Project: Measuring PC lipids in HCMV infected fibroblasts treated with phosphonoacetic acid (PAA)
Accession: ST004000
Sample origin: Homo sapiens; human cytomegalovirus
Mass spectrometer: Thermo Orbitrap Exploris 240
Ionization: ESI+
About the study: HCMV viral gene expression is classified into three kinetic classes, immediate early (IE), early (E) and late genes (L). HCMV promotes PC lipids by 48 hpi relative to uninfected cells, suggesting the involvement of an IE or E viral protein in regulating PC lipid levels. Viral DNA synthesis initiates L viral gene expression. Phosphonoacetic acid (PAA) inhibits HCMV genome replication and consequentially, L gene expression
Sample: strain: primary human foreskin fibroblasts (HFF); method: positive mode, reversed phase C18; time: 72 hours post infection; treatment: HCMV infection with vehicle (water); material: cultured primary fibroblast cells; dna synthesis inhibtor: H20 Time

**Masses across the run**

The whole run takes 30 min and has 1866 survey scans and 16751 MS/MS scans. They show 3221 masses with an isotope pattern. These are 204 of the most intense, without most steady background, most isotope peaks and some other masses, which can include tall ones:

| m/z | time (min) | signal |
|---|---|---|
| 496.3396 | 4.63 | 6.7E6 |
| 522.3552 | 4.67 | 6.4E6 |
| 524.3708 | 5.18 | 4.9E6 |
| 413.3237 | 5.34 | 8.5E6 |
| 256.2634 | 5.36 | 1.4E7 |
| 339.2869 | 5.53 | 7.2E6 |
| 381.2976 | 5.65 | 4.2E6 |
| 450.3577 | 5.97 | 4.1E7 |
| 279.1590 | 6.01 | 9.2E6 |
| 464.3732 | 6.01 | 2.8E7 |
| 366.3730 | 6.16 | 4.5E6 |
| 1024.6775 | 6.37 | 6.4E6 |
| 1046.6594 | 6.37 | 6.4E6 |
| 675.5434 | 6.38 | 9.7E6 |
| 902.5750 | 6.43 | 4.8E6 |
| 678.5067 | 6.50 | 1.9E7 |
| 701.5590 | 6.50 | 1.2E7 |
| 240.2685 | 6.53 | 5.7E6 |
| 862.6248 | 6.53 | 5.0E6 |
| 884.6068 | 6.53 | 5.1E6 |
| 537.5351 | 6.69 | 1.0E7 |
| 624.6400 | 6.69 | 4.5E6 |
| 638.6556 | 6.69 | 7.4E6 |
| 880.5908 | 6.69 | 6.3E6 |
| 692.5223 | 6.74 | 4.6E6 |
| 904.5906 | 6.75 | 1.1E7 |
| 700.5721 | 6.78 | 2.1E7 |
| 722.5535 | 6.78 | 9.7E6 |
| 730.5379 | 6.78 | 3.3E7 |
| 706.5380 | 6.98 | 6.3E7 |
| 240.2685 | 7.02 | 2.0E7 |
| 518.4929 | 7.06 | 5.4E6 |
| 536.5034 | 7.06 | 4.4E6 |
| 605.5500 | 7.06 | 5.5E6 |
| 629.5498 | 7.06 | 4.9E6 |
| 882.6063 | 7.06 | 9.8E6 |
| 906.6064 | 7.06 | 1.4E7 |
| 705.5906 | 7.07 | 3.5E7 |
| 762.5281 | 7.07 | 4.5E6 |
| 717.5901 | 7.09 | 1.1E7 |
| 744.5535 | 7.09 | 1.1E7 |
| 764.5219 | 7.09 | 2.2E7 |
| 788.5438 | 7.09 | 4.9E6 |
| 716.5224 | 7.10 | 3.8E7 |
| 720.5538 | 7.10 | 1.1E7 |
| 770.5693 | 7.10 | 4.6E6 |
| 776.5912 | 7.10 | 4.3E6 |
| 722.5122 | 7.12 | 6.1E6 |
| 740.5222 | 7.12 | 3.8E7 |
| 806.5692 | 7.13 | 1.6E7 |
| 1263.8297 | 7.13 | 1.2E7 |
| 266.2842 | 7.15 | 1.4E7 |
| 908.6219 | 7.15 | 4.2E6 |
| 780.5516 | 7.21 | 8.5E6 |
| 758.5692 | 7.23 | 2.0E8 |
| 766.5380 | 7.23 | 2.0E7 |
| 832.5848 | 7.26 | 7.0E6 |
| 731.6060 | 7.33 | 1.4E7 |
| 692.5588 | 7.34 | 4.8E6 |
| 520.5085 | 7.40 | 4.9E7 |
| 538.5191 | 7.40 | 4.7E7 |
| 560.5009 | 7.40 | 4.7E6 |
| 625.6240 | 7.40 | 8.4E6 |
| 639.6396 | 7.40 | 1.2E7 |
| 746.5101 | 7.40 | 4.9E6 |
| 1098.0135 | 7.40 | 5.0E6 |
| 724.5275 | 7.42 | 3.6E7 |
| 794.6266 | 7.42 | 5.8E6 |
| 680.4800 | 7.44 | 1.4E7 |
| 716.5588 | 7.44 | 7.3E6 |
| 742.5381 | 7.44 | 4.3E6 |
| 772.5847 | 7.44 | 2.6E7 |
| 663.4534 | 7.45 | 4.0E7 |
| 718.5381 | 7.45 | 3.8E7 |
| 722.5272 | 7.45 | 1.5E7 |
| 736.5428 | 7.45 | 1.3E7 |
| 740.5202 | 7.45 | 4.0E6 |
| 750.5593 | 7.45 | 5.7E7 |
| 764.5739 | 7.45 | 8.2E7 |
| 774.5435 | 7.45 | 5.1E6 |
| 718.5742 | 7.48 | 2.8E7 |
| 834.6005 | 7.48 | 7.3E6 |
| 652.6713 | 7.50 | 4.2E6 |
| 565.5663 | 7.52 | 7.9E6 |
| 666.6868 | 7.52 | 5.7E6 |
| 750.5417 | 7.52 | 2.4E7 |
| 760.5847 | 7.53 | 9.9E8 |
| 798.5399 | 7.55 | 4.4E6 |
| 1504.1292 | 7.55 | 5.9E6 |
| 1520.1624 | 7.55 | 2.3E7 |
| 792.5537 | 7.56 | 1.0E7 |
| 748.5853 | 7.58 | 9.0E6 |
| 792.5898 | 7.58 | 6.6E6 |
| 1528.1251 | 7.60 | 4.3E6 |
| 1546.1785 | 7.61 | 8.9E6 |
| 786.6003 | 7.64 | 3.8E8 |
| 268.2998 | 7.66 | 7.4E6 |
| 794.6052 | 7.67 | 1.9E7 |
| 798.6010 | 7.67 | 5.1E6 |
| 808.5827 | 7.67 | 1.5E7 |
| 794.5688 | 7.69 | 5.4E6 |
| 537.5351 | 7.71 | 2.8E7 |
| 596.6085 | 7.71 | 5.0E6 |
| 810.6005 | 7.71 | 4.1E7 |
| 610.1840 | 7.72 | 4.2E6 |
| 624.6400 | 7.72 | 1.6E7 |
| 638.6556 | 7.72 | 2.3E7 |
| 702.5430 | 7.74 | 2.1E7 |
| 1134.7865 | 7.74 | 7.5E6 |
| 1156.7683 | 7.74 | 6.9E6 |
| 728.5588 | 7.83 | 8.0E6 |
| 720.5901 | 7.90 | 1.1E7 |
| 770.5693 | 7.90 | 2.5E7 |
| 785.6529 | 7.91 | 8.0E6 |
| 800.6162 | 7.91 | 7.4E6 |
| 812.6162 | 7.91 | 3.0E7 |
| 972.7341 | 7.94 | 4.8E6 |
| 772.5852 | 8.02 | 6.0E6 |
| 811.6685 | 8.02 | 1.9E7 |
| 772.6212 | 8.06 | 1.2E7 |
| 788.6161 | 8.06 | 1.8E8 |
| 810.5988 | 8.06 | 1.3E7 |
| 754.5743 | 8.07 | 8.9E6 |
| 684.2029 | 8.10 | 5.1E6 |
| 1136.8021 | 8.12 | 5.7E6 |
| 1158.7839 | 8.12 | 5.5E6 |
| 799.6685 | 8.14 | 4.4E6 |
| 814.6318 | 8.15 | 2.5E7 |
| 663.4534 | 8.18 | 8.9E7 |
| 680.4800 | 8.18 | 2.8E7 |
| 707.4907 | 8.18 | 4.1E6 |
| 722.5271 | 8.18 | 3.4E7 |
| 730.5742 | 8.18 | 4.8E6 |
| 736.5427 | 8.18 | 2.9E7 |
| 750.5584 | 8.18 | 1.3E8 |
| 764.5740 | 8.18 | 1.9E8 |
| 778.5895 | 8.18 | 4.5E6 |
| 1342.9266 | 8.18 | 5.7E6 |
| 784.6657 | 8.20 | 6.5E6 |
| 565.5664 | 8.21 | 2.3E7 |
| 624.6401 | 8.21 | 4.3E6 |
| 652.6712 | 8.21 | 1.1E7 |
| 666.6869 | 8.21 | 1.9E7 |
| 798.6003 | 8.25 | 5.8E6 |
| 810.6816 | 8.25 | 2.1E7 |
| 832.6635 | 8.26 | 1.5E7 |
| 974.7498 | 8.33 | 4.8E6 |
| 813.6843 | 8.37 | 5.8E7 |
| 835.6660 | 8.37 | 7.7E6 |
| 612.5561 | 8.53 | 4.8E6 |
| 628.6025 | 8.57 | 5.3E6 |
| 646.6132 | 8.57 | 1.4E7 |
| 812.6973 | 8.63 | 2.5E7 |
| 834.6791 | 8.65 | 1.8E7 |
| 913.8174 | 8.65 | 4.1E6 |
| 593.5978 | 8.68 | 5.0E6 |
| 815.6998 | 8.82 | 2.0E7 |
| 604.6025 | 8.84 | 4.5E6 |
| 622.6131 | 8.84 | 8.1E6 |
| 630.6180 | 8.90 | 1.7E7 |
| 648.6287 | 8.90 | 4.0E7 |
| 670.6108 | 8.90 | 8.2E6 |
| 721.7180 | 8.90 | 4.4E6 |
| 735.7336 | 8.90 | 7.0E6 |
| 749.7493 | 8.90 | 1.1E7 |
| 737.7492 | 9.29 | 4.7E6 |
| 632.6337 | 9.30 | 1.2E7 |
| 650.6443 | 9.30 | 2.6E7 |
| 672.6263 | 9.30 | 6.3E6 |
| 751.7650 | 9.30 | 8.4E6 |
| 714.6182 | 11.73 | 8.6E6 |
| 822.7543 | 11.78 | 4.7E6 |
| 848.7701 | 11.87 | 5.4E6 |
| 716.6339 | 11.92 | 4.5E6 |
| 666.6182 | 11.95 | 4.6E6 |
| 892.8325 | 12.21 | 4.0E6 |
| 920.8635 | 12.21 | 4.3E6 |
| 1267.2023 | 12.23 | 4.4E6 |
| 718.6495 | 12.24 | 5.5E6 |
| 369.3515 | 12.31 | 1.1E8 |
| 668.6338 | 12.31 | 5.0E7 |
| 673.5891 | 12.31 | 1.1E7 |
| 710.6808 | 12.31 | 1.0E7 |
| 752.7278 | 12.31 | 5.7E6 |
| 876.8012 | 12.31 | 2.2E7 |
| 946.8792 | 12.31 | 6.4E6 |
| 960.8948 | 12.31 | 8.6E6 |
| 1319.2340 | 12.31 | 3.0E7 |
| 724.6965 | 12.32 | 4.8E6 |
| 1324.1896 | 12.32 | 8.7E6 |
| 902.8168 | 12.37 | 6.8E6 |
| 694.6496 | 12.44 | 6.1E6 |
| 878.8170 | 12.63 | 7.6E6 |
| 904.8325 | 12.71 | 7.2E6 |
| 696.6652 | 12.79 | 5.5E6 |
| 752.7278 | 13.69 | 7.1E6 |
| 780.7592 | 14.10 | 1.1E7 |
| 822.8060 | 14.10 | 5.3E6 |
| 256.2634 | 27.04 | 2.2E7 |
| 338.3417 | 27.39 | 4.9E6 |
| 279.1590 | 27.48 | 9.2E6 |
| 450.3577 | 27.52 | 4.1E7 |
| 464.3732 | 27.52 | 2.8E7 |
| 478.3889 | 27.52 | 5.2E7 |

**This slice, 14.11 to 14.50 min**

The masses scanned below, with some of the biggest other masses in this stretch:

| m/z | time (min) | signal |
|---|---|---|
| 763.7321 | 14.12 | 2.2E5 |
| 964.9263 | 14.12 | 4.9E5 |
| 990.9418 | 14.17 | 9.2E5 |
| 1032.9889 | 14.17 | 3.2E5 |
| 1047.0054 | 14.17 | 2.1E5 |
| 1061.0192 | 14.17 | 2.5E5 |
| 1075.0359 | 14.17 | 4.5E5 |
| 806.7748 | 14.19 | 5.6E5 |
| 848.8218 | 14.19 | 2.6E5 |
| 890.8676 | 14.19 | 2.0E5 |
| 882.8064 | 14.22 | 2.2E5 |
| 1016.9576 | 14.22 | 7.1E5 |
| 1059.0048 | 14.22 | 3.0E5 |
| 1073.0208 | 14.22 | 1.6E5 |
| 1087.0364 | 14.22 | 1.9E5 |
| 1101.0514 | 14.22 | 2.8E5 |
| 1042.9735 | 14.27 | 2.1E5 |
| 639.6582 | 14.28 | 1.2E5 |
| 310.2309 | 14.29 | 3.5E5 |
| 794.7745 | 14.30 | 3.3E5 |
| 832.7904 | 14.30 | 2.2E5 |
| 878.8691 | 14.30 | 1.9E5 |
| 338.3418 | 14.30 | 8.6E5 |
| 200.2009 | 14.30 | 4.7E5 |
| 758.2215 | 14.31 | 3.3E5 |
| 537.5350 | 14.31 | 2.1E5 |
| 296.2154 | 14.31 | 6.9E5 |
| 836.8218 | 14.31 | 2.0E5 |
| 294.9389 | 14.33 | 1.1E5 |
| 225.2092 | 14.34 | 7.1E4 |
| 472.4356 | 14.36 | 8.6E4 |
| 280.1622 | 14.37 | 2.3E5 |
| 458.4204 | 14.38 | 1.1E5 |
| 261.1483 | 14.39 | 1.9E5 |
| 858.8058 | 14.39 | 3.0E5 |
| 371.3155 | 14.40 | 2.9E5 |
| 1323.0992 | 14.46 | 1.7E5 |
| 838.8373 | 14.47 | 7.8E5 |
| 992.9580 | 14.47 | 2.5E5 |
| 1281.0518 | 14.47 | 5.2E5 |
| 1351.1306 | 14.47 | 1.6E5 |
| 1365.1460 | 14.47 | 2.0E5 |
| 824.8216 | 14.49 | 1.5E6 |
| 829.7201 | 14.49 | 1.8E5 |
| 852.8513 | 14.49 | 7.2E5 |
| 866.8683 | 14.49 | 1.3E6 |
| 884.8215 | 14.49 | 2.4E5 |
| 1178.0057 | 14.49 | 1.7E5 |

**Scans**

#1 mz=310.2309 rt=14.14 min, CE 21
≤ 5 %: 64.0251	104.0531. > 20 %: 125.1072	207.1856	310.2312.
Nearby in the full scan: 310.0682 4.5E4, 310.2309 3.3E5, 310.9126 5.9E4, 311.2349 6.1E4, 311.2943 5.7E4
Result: Assigned ions: 207.1856 C13H23N2+, 125.1072 C7H13N2+, 104.0531 C4H10NS+. Tentatively N,N'-dicyclohexylthiomorpholine-4-carboximidamide, C1CCC(N=C(NC2CCCCC2)N2CCSCC2)CC1 (C17H31N3S, [M+H]+). Estimated probability 0.57.
Ranked candidates for C17H31N3S [M+H]+:
  N,N'-dicyclohexylthiomorpholine-4-carboximidamide, C1CCC(N=C(NC2CCCCC2)N2CCSCC2)CC1, p=0.57
  none of these, p=0.43

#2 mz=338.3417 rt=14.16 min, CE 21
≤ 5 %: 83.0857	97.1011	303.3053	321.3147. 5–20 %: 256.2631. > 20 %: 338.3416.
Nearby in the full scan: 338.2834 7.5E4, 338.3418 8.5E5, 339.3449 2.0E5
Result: Losses from the precursor: NH3 to 321.3147, H2O + NH3 to 303.3053. Fragment formulas: 321.3147 C22H41O+, 303.3053 C22H39+, 256.2631 C16H34NO+, 97.1011 C7H13+. Ion C22H44NO+, likely [M+H]+ of C22H43NO; structure open. Estimated probability 0.75.
Ranked candidates for C22H43NO [M+H]+:
  N-cyclohexylhexadecanamide, CCCCCCCCCCCCCCCC(=O)NC1CCCCC1, p=0.11
  none of these, p=0.89

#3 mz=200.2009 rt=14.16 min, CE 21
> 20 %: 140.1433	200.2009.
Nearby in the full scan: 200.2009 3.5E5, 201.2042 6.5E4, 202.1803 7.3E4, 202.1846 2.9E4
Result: Ion C12H26NO+, likely [M+H]+ of C12H25NO; structure open. Estimated probability 0.88.

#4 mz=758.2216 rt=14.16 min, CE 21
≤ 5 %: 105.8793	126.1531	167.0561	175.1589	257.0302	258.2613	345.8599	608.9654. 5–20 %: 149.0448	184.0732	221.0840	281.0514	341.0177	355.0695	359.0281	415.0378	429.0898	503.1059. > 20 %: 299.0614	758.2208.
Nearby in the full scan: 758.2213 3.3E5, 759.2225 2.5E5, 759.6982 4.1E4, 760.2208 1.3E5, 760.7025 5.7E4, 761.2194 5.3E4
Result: No formula scored well. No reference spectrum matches.

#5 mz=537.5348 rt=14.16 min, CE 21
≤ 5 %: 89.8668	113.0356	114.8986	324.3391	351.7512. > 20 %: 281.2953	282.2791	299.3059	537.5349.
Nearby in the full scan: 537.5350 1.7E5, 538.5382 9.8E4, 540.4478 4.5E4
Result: Fragment formulas: 299.3059 C18H39N2O+, 282.2791 C18H36NO+. [M+H]+ of C34H68N2O2; probably N-[2-(hexadecanoylamino)ethyl]hexadecanamide, CCCCCCCCCCCCCCCC(=O)NCCNC(=O)CCCCCCCCCCCCCCC or a near isomer. Estimated probability 0.71.

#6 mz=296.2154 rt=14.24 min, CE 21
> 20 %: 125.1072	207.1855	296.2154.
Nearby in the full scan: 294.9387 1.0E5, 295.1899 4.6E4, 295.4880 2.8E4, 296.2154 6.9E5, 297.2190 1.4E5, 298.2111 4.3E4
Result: Candidate ion formulas, none certain: C16H30N3S+, score 0.88. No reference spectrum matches.

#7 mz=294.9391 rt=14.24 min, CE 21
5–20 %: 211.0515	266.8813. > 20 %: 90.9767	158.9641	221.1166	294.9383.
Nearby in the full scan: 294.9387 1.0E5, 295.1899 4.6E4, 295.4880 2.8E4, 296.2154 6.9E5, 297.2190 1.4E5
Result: Likely salt cluster ion. Estimated probability 0.65.

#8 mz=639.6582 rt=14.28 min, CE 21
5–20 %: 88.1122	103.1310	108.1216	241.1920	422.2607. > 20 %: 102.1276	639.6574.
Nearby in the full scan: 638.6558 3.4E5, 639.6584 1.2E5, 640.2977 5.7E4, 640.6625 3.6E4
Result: No formula scored well. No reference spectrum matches.

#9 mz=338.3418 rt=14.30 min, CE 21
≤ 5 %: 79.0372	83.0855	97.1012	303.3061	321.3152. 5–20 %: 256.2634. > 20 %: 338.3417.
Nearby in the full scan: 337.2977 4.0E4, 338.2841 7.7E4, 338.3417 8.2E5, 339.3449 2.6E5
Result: Losses from the precursor: NH3 to 321.3152. Peaks explained: 321.3152 C22H41O+, 256.2634 C16H34NO+, 97.1012 C7H13+, 83.0855 C6H11+. Ion C22H44NO+, likely [M+H]+ of C22H43NO; structure open. Estimated probability 0.75.
Ranked candidates for C22H43NO [M+H]+:
  N-cyclohexylhexadecanamide, CCCCCCCCCCCCCCCC(=O)NC1CCCCC1, p=0.11
  none of these, p=0.89

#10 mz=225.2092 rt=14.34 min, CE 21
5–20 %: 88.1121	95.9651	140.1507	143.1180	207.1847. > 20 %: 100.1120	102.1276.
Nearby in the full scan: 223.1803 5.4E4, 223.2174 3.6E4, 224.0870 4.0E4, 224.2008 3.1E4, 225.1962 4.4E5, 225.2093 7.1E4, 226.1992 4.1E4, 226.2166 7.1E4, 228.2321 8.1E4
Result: No formula scored well. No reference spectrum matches. The spectrum may be mixed.

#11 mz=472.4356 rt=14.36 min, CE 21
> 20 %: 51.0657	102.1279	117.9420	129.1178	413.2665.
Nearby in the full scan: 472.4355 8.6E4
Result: Tentative composition C28H58NO4+. A better scan would help confirm this. Some main peaks are unassigned, so the spectrum may be mixed.

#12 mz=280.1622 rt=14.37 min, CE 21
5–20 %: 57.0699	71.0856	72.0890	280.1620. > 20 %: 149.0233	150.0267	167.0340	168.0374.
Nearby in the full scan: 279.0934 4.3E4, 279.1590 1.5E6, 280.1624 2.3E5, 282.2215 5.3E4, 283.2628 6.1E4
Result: Tentatively MEHP, CCCCC(CC)COC(=O)c1ccccc1C(=O)O (C16H22O4, [M+H]+). Estimated probability 0.62. Likely class: Benzene and substituted derivatives. The selected precursor is its M+1 isotope peak.

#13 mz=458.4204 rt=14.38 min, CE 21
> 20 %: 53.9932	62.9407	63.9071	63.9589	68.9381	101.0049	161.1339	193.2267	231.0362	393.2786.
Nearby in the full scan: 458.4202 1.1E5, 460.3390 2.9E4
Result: Tentative composition C27H56NO4+. A better scan would help confirm this. Some main peaks are unassigned, so the spectrum may be mixed.

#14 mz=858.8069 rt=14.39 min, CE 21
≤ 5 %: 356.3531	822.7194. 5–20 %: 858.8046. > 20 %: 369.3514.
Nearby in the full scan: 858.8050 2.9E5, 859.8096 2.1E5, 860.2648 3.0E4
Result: Assigned product ions: 369.3514 C27H45+, 356.3531 C22H46NO2+. Tentatively the lipid CE 32:4 (C59H100O2, [M+NH4]+). Estimated probability 0.52.

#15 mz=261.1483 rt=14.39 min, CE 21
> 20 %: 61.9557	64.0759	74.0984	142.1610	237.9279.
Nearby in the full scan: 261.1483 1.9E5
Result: The ion is C16H21O3+. Another ion of the same compound would help confirm this.

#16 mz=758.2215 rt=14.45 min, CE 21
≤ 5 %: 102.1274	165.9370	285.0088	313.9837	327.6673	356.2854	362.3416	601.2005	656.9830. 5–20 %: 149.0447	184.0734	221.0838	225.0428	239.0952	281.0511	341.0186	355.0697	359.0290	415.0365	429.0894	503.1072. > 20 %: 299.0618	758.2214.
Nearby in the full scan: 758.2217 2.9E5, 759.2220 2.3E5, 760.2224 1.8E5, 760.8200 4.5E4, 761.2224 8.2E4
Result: No formula scored well. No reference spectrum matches.

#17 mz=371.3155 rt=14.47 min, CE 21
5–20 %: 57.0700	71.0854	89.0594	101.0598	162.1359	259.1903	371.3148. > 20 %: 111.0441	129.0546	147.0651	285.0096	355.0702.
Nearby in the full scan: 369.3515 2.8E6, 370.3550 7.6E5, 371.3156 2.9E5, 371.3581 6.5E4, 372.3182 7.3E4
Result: Fragments: 147.0651 C6H11O4+, 129.0546 C6H9O3+, 111.0441 C6H7O2+. Level 3: C22H42O4 | [M+H]+ | Di(2-ethylhexyl) adipate or isomer | CCCCC(CC)COC(=O)CCCCC(=O)OCC(CC)CCCC

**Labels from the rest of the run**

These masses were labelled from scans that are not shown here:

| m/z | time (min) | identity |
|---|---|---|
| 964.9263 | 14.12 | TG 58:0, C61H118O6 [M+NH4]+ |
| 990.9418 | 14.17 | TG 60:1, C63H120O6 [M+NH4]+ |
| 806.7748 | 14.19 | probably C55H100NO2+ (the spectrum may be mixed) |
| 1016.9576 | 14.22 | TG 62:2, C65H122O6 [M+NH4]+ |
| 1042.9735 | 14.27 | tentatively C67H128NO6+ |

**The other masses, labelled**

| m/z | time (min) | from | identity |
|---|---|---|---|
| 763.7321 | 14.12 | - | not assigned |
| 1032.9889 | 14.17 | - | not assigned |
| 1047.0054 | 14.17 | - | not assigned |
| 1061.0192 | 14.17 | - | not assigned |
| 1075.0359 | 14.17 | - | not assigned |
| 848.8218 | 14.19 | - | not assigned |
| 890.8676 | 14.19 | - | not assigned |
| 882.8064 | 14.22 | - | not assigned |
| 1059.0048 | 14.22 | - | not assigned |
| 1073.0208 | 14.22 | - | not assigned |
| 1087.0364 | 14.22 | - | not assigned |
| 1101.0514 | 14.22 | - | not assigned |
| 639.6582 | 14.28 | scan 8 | not assigned |
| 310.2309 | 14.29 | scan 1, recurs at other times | tentatively N,N'-dicyclohexylthiomorpholine-4-carboximidamide, C17H31N3S [M+H]+ (perhaps background, or a peak's tail) |
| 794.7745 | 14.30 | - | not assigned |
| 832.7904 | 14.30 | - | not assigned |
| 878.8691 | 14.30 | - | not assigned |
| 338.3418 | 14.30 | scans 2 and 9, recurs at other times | probably C22H43NO [M+H]+ (perhaps background, or a peak's tail) |
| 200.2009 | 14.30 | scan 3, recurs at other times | probably C12H25NO [M+H]+ (perhaps background, or a peak's tail) |
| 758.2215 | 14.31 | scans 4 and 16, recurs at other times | not assigned (perhaps background, or a peak's tail) |
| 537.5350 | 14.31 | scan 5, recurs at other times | likely N-[2-(hexadecanoylamino)ethyl]hexadecanamide or an isomer, C34H68N2O2 [M+H]+, usually a lab contaminant (perhaps background, or a peak's tail) |
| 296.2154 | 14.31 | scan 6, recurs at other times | not assigned (perhaps background, or a peak's tail) |
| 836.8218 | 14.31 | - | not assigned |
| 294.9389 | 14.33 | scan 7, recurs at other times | probably a salt cluster ion (perhaps background, or a peak's tail) |
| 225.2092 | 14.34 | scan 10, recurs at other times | not assigned (perhaps background, or a peak's tail) |
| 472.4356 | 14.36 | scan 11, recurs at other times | tentatively C28H58NO4+ (the spectrum may be mixed) (perhaps background, or a peak's tail) |
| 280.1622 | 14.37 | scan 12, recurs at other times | perhaps an isotope peak of C16H23O4+ (perhaps background, or a peak's tail) |
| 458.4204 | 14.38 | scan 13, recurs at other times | tentatively C27H56NO4+ (the spectrum may be mixed) (perhaps background, or a peak's tail) |
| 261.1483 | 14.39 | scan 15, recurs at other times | probably C16H21O3+ (perhaps background, or a peak's tail) |
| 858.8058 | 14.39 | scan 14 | tentatively CE 32:4, C59H100O2 [M+NH4]+ |
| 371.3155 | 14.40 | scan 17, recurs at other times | tentatively Di(2-ethylhexyl) adipate or an isomer, C22H42O4 [M+H]+, usually a lab contaminant (perhaps background, or a peak's tail) |
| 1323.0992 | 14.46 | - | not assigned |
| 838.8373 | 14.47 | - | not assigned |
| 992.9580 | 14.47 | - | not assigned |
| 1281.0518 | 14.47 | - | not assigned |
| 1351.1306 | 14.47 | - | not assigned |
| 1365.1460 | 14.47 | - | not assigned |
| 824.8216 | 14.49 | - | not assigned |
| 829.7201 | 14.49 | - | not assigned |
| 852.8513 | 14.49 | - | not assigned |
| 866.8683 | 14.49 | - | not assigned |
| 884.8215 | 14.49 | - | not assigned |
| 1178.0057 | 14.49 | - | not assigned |